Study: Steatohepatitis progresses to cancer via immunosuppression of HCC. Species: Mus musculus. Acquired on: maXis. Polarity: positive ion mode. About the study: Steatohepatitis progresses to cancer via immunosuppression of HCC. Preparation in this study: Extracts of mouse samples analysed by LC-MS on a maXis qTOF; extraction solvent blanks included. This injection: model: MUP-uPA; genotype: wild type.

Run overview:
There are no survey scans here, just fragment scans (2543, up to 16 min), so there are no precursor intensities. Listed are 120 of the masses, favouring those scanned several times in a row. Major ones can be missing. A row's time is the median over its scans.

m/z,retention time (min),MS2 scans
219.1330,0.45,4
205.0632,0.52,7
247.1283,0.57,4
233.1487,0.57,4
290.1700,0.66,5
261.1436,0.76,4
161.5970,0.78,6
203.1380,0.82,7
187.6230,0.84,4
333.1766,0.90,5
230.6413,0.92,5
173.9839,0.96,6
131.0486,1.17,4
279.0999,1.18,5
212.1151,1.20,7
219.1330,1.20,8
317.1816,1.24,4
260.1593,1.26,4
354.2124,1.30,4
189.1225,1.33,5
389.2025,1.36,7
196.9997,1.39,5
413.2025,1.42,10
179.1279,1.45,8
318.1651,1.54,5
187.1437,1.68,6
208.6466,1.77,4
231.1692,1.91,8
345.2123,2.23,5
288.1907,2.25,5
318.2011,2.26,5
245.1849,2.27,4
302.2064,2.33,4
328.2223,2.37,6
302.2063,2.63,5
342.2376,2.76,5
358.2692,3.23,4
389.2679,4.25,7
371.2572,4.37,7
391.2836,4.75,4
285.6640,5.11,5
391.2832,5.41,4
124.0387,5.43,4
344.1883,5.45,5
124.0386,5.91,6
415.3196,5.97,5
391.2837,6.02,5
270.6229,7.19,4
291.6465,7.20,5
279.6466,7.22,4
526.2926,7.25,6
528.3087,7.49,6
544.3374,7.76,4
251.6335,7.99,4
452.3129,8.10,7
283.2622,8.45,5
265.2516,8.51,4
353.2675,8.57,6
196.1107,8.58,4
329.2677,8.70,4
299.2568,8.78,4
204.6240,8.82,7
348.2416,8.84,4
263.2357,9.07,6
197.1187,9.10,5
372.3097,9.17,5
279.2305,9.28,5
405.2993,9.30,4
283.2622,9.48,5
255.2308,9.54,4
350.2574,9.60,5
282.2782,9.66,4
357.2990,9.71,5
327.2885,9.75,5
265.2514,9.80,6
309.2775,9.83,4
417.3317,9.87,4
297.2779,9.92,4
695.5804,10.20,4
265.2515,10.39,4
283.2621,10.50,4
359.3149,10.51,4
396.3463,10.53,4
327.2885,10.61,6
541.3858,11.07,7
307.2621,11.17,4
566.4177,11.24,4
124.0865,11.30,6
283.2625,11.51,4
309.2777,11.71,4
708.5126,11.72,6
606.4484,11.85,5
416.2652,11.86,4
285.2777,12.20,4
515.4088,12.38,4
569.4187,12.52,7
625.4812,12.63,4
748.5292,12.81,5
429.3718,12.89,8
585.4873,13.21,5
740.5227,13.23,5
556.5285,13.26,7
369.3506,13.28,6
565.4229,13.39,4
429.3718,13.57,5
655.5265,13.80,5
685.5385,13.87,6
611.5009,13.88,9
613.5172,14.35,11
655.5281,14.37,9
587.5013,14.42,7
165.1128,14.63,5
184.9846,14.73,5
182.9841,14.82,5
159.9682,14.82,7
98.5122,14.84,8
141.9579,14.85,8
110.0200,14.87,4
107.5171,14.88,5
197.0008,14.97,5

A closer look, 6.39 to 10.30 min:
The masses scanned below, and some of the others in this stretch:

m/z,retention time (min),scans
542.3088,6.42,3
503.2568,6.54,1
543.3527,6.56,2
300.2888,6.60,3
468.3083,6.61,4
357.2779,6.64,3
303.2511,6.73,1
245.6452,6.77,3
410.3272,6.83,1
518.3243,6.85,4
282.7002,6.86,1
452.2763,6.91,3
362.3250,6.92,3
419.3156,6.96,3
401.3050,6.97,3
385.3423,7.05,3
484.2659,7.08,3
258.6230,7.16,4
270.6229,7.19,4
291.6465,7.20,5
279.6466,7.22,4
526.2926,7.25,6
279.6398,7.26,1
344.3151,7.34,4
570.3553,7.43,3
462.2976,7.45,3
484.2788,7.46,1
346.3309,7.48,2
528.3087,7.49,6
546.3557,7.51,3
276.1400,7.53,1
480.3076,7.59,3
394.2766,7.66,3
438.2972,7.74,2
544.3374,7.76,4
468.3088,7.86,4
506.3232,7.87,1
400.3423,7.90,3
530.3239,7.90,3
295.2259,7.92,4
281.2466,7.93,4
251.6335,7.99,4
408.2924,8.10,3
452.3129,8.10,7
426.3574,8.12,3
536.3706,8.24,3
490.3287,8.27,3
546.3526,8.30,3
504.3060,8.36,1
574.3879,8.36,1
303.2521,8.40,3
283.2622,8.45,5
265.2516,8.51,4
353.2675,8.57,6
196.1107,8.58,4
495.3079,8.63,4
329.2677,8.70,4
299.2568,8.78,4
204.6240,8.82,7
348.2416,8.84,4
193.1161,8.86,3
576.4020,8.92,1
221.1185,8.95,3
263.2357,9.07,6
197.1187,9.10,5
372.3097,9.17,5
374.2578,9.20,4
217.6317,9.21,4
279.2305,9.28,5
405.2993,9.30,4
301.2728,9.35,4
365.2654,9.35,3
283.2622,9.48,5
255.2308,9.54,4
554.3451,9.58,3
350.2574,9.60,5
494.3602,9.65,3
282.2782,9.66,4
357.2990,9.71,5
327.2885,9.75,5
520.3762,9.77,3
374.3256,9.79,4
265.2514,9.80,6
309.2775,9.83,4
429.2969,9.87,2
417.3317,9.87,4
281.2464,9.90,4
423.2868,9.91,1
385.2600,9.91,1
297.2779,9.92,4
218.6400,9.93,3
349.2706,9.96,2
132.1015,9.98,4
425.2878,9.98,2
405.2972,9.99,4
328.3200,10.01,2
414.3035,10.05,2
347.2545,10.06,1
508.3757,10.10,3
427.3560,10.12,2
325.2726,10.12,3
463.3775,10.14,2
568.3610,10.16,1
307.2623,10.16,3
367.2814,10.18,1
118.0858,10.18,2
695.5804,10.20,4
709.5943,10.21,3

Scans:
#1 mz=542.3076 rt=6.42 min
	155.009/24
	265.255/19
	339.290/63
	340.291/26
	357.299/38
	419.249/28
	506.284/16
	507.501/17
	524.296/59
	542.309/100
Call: Best ion formula, uncertain: C24H49NO10P+.

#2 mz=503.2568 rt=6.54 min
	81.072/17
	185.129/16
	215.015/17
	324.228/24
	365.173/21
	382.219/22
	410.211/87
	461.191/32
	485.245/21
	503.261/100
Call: Precursor loses H2O to 485.245. No formula scored well. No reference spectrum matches.

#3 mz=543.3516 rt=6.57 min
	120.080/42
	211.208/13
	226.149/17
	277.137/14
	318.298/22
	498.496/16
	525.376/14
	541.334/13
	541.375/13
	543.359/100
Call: Low-mass fragments fit 120.080 C8H10N+. No formula scored well. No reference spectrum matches.

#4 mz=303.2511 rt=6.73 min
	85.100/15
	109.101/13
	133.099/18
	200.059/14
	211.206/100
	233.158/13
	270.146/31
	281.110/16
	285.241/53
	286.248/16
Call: A weak lead: MG 14:0, C17H34O4, [M+H]+.
Annotated peaks: 85.100 = C6H13+; 109.101 = C8H13+; 211.206 = C14H27O+ loss of C3H8O3; 285.241 = C17H33O3+ loss of H2O

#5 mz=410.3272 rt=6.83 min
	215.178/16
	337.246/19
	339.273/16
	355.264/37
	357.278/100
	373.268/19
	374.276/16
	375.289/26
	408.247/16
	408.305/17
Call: The ion is C24H44NO4+.
Annotated peaks: 215.178 = C16H23+; 357.278 = C24H37O2+ loss of 2 H2O + NH3; 375.289 = C24H39O3+ loss of H2O + NH3
Structure candidates for C24H40O4 [M+NH4]+, most likely first: 7% Hyodeoxycholic acid, CC(CCC(=O)O)C1CCC2C3CC(O)C4CC(O)CCC4(C)C3CCC12C; 6% ChenoDeoxyCholic acid, CC(CCC(=O)O)C1CCC2C3C(O)CC4CC(O)CCC4(C)C3CCC12C; 3% Deoxycholic acid, CC(CCC(=O)O)C1CCC2C3CCC4CC(O)CCC4(C)C3CC(O)C12C; 84% not listed

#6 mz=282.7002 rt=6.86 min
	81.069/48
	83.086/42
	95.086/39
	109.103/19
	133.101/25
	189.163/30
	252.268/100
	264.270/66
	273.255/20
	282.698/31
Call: No formula scored well. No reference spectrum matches.

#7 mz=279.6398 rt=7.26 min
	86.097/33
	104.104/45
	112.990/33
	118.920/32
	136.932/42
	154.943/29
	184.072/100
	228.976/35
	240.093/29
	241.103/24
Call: No formula scored well. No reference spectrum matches.

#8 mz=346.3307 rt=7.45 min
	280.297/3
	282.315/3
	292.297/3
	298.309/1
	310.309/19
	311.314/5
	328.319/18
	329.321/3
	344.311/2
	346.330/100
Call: Ion C20H44NO3+, likely [M+H]+ of C20H43NO3; structure open.
Annotated peaks: 280.297 = C19H38N+; 282.315 = C19H40N+ loss of CH2O2 + H2O; 292.297 = C20H38N+ loss of 3 H2O; 298.309 = C19H40NO+ loss of CH4O2; 310.309 = C20H40NO+ loss of 2 H2O; 328.319 = C20H42NO2+ loss of H2O; 346.330 = precursor

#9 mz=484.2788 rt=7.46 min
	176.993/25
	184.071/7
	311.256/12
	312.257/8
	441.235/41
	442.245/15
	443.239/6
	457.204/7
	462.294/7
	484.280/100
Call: A weak lead: LPE O-18:3, C23H44NO6P, [M+Na]+.
Annotated peaks: 441.235 = C21H39NaO6P+ loss of C2H5N; 484.280 = precursor

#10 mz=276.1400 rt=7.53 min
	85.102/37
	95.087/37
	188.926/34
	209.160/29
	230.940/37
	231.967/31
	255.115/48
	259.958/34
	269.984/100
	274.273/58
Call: Low-mass fragments fit 85.102 C6H13+. No formula scored well. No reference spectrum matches.

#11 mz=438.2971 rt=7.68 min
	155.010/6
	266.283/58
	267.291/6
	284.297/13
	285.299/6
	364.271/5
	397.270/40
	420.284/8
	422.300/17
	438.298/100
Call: The ion is C21H45NO6P+.
Annotated peaks: 155.010 = C3H8O5P+; 266.283 = C18H36N+; 397.270 = C19H42O6P+ loss of C2H3N; 420.284 = C21H43NO5P+ loss of H2O; 438.298 = precursor

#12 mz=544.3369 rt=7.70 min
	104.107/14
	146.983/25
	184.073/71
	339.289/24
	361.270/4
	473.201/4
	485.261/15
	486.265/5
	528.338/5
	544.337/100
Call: The ion is C26H52NNaO7P+.
Annotated peaks: 104.107 = C5H14NO+; 485.261 = C23H43NaO7P+ loss of C3H9N; 544.337 = precursor

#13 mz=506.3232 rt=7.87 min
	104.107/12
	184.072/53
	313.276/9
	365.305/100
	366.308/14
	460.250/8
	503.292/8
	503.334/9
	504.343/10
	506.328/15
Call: The ion is C25H49NO7P+. Class: Glycerophospholipids.
Annotated peaks: 104.107 = C5H14NO+; 184.072 = C5H15NO4P+; 365.305 = C23H41O3+; 506.328 = precursor

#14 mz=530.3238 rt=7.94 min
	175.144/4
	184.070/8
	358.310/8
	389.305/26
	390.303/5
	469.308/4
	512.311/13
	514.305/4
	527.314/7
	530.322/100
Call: Best ion formula, uncertain: C27H49NO7P+.
Annotated peaks: 358.310 = C24H40NO+; 389.305 = C25H41O3+; 469.308 = C26H46O5P+ loss of CH3NO2; 512.311 = C27H47NO6P+ loss of H2O; 530.322 = precursor

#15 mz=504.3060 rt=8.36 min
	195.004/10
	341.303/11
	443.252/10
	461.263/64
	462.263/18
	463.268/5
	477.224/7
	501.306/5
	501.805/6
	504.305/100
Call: Level 3: C23H48NO7P | [M+Na]+ | LPE 18:0 or isomer.
Annotated peaks: 341.303 = C21H41O3+; 443.252 = C21H41NaO6P+ loss of C2H7NO; 461.263 = C21H43NaO7P+ loss of C2H5N; 504.305 = precursor

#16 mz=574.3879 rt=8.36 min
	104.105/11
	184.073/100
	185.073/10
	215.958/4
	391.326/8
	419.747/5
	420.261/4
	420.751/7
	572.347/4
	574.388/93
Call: lysophosphatidylcholine; LPC 22:3; C30H56NO7P; [M+H]+. Double-bond position and branching are not determined.
Annotated peaks: 104.105 = C5H14NO+; 184.073 = C5H15NO4P+; 574.388 = precursor

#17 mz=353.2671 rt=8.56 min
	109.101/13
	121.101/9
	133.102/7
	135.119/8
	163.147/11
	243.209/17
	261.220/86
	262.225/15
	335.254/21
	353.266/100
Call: The ion is C21H37O4+. Class: Fatty Acyls.
Annotated peaks: 109.101 = C8H13+; 121.101 = C9H13+; 133.102 = C10H13+; 163.147 = C12H19+; 243.209 = C18H27+; 261.220 = C18H29O+ loss of C3H8O3; 335.254 = C21H35O3+ loss of H2O; 353.266 = precursor

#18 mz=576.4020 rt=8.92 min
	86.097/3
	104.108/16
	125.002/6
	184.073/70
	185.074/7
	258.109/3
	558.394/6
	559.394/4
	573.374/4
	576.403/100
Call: LPC 22:2, C30H58NO7P, [M+H]+; lysophosphatidylcholine by its class-specific fragments.
Annotated peaks: 86.097 = C5H12N+; 104.108 = C5H14NO+; 184.073 = C5H15NO4P+; 258.109 = C8H21NO6P+; 558.394 = C30H57NO6P+ loss of H2O; 576.403 = precursor

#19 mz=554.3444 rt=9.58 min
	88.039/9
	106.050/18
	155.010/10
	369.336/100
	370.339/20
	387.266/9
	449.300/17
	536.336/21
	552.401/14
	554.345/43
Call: Lipid LPS 20:0 (C26H52NO9P, [M+H]+); chains and positions are not fixed.
Annotated peaks: 88.039 = C3H6NO2+; 106.050 = C3H8NO3+; 155.010 = C3H8O5P+; 369.336 = C23H45O3+; 387.266 = C21H40O4P+; 449.300 = C23H46O6P+; 536.336 = C26H51NO8P+ loss of H2O; 554.345 = precursor

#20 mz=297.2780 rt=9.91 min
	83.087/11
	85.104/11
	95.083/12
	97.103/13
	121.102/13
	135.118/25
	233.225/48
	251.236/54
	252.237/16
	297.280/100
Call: A weak lead: FA 19:1, C19H36O2, [M+H]+. A better scan would help confirm this.
Annotated peaks: 121.102 = C9H13+; 233.225 = C17H29+; 251.236 = C17H31O+ loss of C2H6O; 297.280 = precursor

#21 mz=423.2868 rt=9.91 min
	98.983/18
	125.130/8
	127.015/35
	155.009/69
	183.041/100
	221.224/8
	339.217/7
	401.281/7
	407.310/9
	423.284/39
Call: Best ion formula, uncertain: C21H44O6P+. A better scan would help confirm this.
Annotated peaks: 98.983 = H4O4P+; 127.015 = C2H8O4P+; 155.009 = C3H8O5P+; 183.041 = C5H12O5P+; 221.224 = C16H29+; 423.284 = precursor

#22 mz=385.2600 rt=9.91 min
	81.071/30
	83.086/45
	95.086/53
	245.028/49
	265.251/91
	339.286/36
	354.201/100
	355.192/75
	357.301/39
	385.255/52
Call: Best ion formula, uncertain: C21H37O6+. This spectrum alone may not be enough to confirm it.

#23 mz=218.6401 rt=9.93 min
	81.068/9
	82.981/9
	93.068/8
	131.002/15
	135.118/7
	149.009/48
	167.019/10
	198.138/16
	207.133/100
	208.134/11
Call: No formula scored well. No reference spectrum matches.

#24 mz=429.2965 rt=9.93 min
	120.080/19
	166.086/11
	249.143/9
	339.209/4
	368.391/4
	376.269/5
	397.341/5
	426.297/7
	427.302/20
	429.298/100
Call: Low-mass fragments fit 120.080 C8H10N+. No formula scored well. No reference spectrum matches.

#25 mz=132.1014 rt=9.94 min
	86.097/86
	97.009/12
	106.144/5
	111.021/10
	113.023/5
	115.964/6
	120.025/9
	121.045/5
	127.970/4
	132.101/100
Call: Tentatively Leucine, CC(C)CC(N)C(=O)O or a related isomer (C6H13NO2, [M+H]+). A better scan would help confirm this.
Annotated peaks: 86.097 = C5H12N+ loss of CH2O2; 132.101 = precursor

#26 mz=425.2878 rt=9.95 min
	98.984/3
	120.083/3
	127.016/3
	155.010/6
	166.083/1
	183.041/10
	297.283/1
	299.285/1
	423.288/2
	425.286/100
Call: Tentatively Triethylene glycol bis(2-ethylhexanoate), CCCCC(CC)C(=O)OCCOCCOCCOC(=O)C(CC)CCCC or a related isomer (C22H42O6, [M+Na]+). Another ion of the same compound would help confirm this.

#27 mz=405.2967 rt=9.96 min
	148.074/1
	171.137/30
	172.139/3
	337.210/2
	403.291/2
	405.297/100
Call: Best ion formula, uncertain: C23H42NaO4+. Another ion of the same compound would help confirm this.
Annotated peaks: 171.137 = C10H19O2+; 405.297 = precursor

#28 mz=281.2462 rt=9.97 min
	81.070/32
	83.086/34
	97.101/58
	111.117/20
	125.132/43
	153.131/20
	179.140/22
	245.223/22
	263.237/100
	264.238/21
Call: A weak lead: FA 18:2, C18H32O2, [M+H]+.
Annotated peaks: 81.070 = C6H9+; 83.086 = C6H11+; 97.101 = C7H13+; 111.117 = C8H15+; 125.132 = C9H17+; 263.237 = C18H31O+ loss of H2O

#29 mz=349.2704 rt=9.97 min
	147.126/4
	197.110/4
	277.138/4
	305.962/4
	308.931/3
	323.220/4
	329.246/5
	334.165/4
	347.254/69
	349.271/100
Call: Best ion formula, uncertain: C22H37O3+. A better scan would help confirm this.

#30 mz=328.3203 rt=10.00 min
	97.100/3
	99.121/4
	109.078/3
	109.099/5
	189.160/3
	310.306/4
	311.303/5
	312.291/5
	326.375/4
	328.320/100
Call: Best ion formula, uncertain: C20H42NO2+.

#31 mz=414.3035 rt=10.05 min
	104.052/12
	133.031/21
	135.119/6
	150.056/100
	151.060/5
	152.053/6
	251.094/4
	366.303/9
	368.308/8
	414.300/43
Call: A weak lead: FA 18:1 amide of methionine, C23H43NO3S, [M+H]+.
Annotated peaks: 104.052 = C4H10NS+; 133.031 = C5H9O2S+; 150.056 = C5H12NO2S+; 152.053 = C8H10NS+; 414.300 = precursor

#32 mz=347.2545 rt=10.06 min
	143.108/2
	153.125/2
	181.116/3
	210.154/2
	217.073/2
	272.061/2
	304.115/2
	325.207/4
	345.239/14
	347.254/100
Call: Best ion formula, uncertain: C20H36NaO3+. A better scan would help confirm this.

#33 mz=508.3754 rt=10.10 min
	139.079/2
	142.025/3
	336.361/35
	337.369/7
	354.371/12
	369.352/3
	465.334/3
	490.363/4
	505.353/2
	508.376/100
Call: Likely the lipid LPE O-21:1 (C26H54NO6P, [M+H]+).
Annotated peaks: 142.025 = C2H9NO4P+; 336.361 = C23H46N+; 354.371 = C23H48NO+; 465.334 = C24H50O6P+ loss of C2H5N; 490.363 = C26H53NO5P+ loss of H2O; 508.376 = precursor

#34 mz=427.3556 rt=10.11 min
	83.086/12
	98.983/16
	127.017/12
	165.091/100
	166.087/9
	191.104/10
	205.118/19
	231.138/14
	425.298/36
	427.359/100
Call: Ion C29H47O2+, likely [M+H]+ of C29H46O2; structure open.
Annotated peaks: 83.086 = C6H11+; 165.091 = C10H13O2+; 231.138 = C15H19O2+; 427.359 = precursor

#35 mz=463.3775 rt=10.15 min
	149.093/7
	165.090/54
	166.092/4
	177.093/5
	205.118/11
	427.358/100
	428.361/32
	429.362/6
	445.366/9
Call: The ion is C29H51O4+. A better scan would help confirm this.
Annotated peaks: 165.090 = C10H13O2+; 427.358 = C29H47O2+ loss of 2 H2O; 445.366 = C29H49O3+ loss of H2O

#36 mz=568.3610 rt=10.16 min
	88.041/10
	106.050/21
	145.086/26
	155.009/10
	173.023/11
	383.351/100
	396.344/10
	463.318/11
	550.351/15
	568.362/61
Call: Likely the lipid LPS 21:0 (C27H54NO9P, [M+H]+).
Annotated peaks: 106.050 = C3H8NO3+; 145.086 = C7H13O3+; 155.009 = C3H8O5P+; 383.351 = C24H47O3+; 396.344 = C24H46NO3+; 463.318 = C24H48O6P+; 550.351 = C27H53NO8P+ loss of H2O; 568.362 = precursor

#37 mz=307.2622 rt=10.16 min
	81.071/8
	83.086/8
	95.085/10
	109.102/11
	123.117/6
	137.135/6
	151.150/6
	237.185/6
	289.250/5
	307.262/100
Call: The ion is C20H35O2+.

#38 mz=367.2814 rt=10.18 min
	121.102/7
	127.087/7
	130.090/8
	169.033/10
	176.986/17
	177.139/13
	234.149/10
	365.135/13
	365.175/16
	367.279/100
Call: Best ion formula, uncertain: C20H40NaO4+. A better scan would help confirm this.

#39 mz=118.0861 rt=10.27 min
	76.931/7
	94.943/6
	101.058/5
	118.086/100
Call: Best ion formula, uncertain: C5H12NO2+.

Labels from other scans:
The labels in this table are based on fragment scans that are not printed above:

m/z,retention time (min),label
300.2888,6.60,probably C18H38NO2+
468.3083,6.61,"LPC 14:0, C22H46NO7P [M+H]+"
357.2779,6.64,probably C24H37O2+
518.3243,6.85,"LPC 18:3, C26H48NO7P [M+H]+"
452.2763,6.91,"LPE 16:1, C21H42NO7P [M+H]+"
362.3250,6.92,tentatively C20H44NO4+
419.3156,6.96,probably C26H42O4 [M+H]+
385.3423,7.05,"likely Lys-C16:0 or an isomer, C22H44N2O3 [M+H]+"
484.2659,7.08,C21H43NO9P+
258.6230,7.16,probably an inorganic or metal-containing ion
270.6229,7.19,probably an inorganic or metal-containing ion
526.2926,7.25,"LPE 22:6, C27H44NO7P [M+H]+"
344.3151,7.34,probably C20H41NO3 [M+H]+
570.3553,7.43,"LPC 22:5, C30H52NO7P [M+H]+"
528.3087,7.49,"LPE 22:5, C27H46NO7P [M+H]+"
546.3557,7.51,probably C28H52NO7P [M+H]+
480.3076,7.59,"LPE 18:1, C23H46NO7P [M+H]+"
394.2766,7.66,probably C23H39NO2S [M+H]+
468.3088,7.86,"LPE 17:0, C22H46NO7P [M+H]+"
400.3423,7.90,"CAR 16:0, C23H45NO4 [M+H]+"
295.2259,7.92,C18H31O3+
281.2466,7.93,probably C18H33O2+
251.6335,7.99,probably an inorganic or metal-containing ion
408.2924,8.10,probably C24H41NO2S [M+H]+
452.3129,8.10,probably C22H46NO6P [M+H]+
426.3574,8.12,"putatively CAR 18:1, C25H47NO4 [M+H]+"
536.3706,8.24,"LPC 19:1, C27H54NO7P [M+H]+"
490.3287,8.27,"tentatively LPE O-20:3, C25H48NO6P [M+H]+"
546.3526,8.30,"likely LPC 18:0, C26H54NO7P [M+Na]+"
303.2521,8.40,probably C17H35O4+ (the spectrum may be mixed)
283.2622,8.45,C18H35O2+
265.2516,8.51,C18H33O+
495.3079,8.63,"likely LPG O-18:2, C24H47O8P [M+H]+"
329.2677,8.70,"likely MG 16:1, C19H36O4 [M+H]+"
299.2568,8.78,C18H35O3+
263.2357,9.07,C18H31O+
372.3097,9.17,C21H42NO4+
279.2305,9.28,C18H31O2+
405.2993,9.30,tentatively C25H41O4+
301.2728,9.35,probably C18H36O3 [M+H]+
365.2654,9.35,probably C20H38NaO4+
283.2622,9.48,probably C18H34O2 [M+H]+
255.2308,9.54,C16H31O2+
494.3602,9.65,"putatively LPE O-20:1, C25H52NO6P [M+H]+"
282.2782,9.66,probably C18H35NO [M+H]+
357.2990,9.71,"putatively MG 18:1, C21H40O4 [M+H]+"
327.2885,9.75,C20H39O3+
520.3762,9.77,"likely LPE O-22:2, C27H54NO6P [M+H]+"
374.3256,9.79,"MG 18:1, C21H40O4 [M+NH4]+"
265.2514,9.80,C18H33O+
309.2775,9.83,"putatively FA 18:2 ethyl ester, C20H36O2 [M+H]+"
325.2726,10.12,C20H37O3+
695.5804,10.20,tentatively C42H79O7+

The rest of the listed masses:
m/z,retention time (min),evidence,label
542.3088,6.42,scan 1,tentatively C24H49NO10P+
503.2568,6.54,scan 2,unlabelled
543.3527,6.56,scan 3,unlabelled
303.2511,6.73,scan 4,"tentatively MG 14:0, C17H34O4 [M+H]+"
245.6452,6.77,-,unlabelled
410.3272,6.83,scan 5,C24H44NO4+
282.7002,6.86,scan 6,unlabelled
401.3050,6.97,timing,probably [M+H-H2O]+ of the molecule that gives 419.3156 (C26H42O4)
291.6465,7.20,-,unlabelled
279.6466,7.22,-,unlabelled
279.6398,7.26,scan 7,unlabelled
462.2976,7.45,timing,probably [M+H]+ of the molecule that gives 484.2788 (tentatively LPE O-18:3)
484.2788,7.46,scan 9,"tentatively LPE O-18:3, C23H44NO6P [M+Na]+"
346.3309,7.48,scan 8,probably C20H43NO3 [M+H]+
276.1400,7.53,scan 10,unlabelled
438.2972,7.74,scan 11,C21H45NO6P+
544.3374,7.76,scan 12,C26H52NNaO7P+
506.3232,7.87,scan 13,C25H49NO7P+
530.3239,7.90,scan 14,tentatively C27H49NO7P+
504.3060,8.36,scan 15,"tentatively LPE 18:0 or an isomer, C23H48NO7P [M+Na]+"
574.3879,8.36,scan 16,"LPC 22:3, C30H56NO7P [M+H]+"
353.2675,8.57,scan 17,C21H37O4+
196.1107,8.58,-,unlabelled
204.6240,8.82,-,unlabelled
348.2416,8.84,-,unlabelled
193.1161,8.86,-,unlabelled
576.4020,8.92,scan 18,"LPC 22:2, C30H58NO7P [M+H]+"
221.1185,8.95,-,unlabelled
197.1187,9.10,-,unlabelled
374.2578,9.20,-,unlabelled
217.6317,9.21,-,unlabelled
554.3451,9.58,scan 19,"LPS 20:0, C26H52NO9P [M+H]+"
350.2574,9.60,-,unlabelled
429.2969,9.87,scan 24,unlabelled
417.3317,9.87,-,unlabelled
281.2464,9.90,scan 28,"tentatively FA 18:2, C18H32O2 [M+H]+"
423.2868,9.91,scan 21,tentatively C21H44O6P+
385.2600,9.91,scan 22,tentatively C21H37O6+
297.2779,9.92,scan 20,"tentatively FA 19:1, C19H36O2 [M+H]+"
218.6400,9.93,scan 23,unlabelled
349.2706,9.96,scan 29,tentatively C22H37O3+
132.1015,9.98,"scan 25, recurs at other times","tentatively Leucine or an isomer, C6H13NO2 [M+H]+ (perhaps background, or a peak's tail)"
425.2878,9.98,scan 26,"tentatively Triethylene glycol bis(2-ethylhexanoate) or an isomer, C22H42O6 [M+Na]+, usually a lab contaminant"
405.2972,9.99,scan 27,tentatively C23H42NaO4+
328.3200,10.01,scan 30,tentatively C20H42NO2+
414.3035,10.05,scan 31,"tentatively FA 18:1 amide of methionine, C23H43NO3S [M+H]+"
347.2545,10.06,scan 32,tentatively C20H36NaO3+
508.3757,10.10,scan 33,"likely LPE O-21:1, C26H54NO6P [M+H]+"
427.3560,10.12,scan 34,probably C29H46O2 [M+H]+
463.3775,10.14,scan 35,probably C29H51O4+
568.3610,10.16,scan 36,"likely LPS 21:0, C27H54NO9P [M+H]+"
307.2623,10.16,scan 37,probably C20H35O2+
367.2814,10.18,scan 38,tentatively C20H40NaO4+
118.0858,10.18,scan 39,tentatively C5H12NO2+
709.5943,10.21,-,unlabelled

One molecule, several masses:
- At 6.96 min, 2 masses probably come from one molecule, C26H42O4: 419.3156 [M+H]+ and 401.3050 [M+H-H2O]+.
- At 7.46 min, 2 masses probably come from one molecule, tentatively LPE O-18:3 (C23H44NO6P): 484.2788 [M+Na]+ and 462.2976 [M+H]+.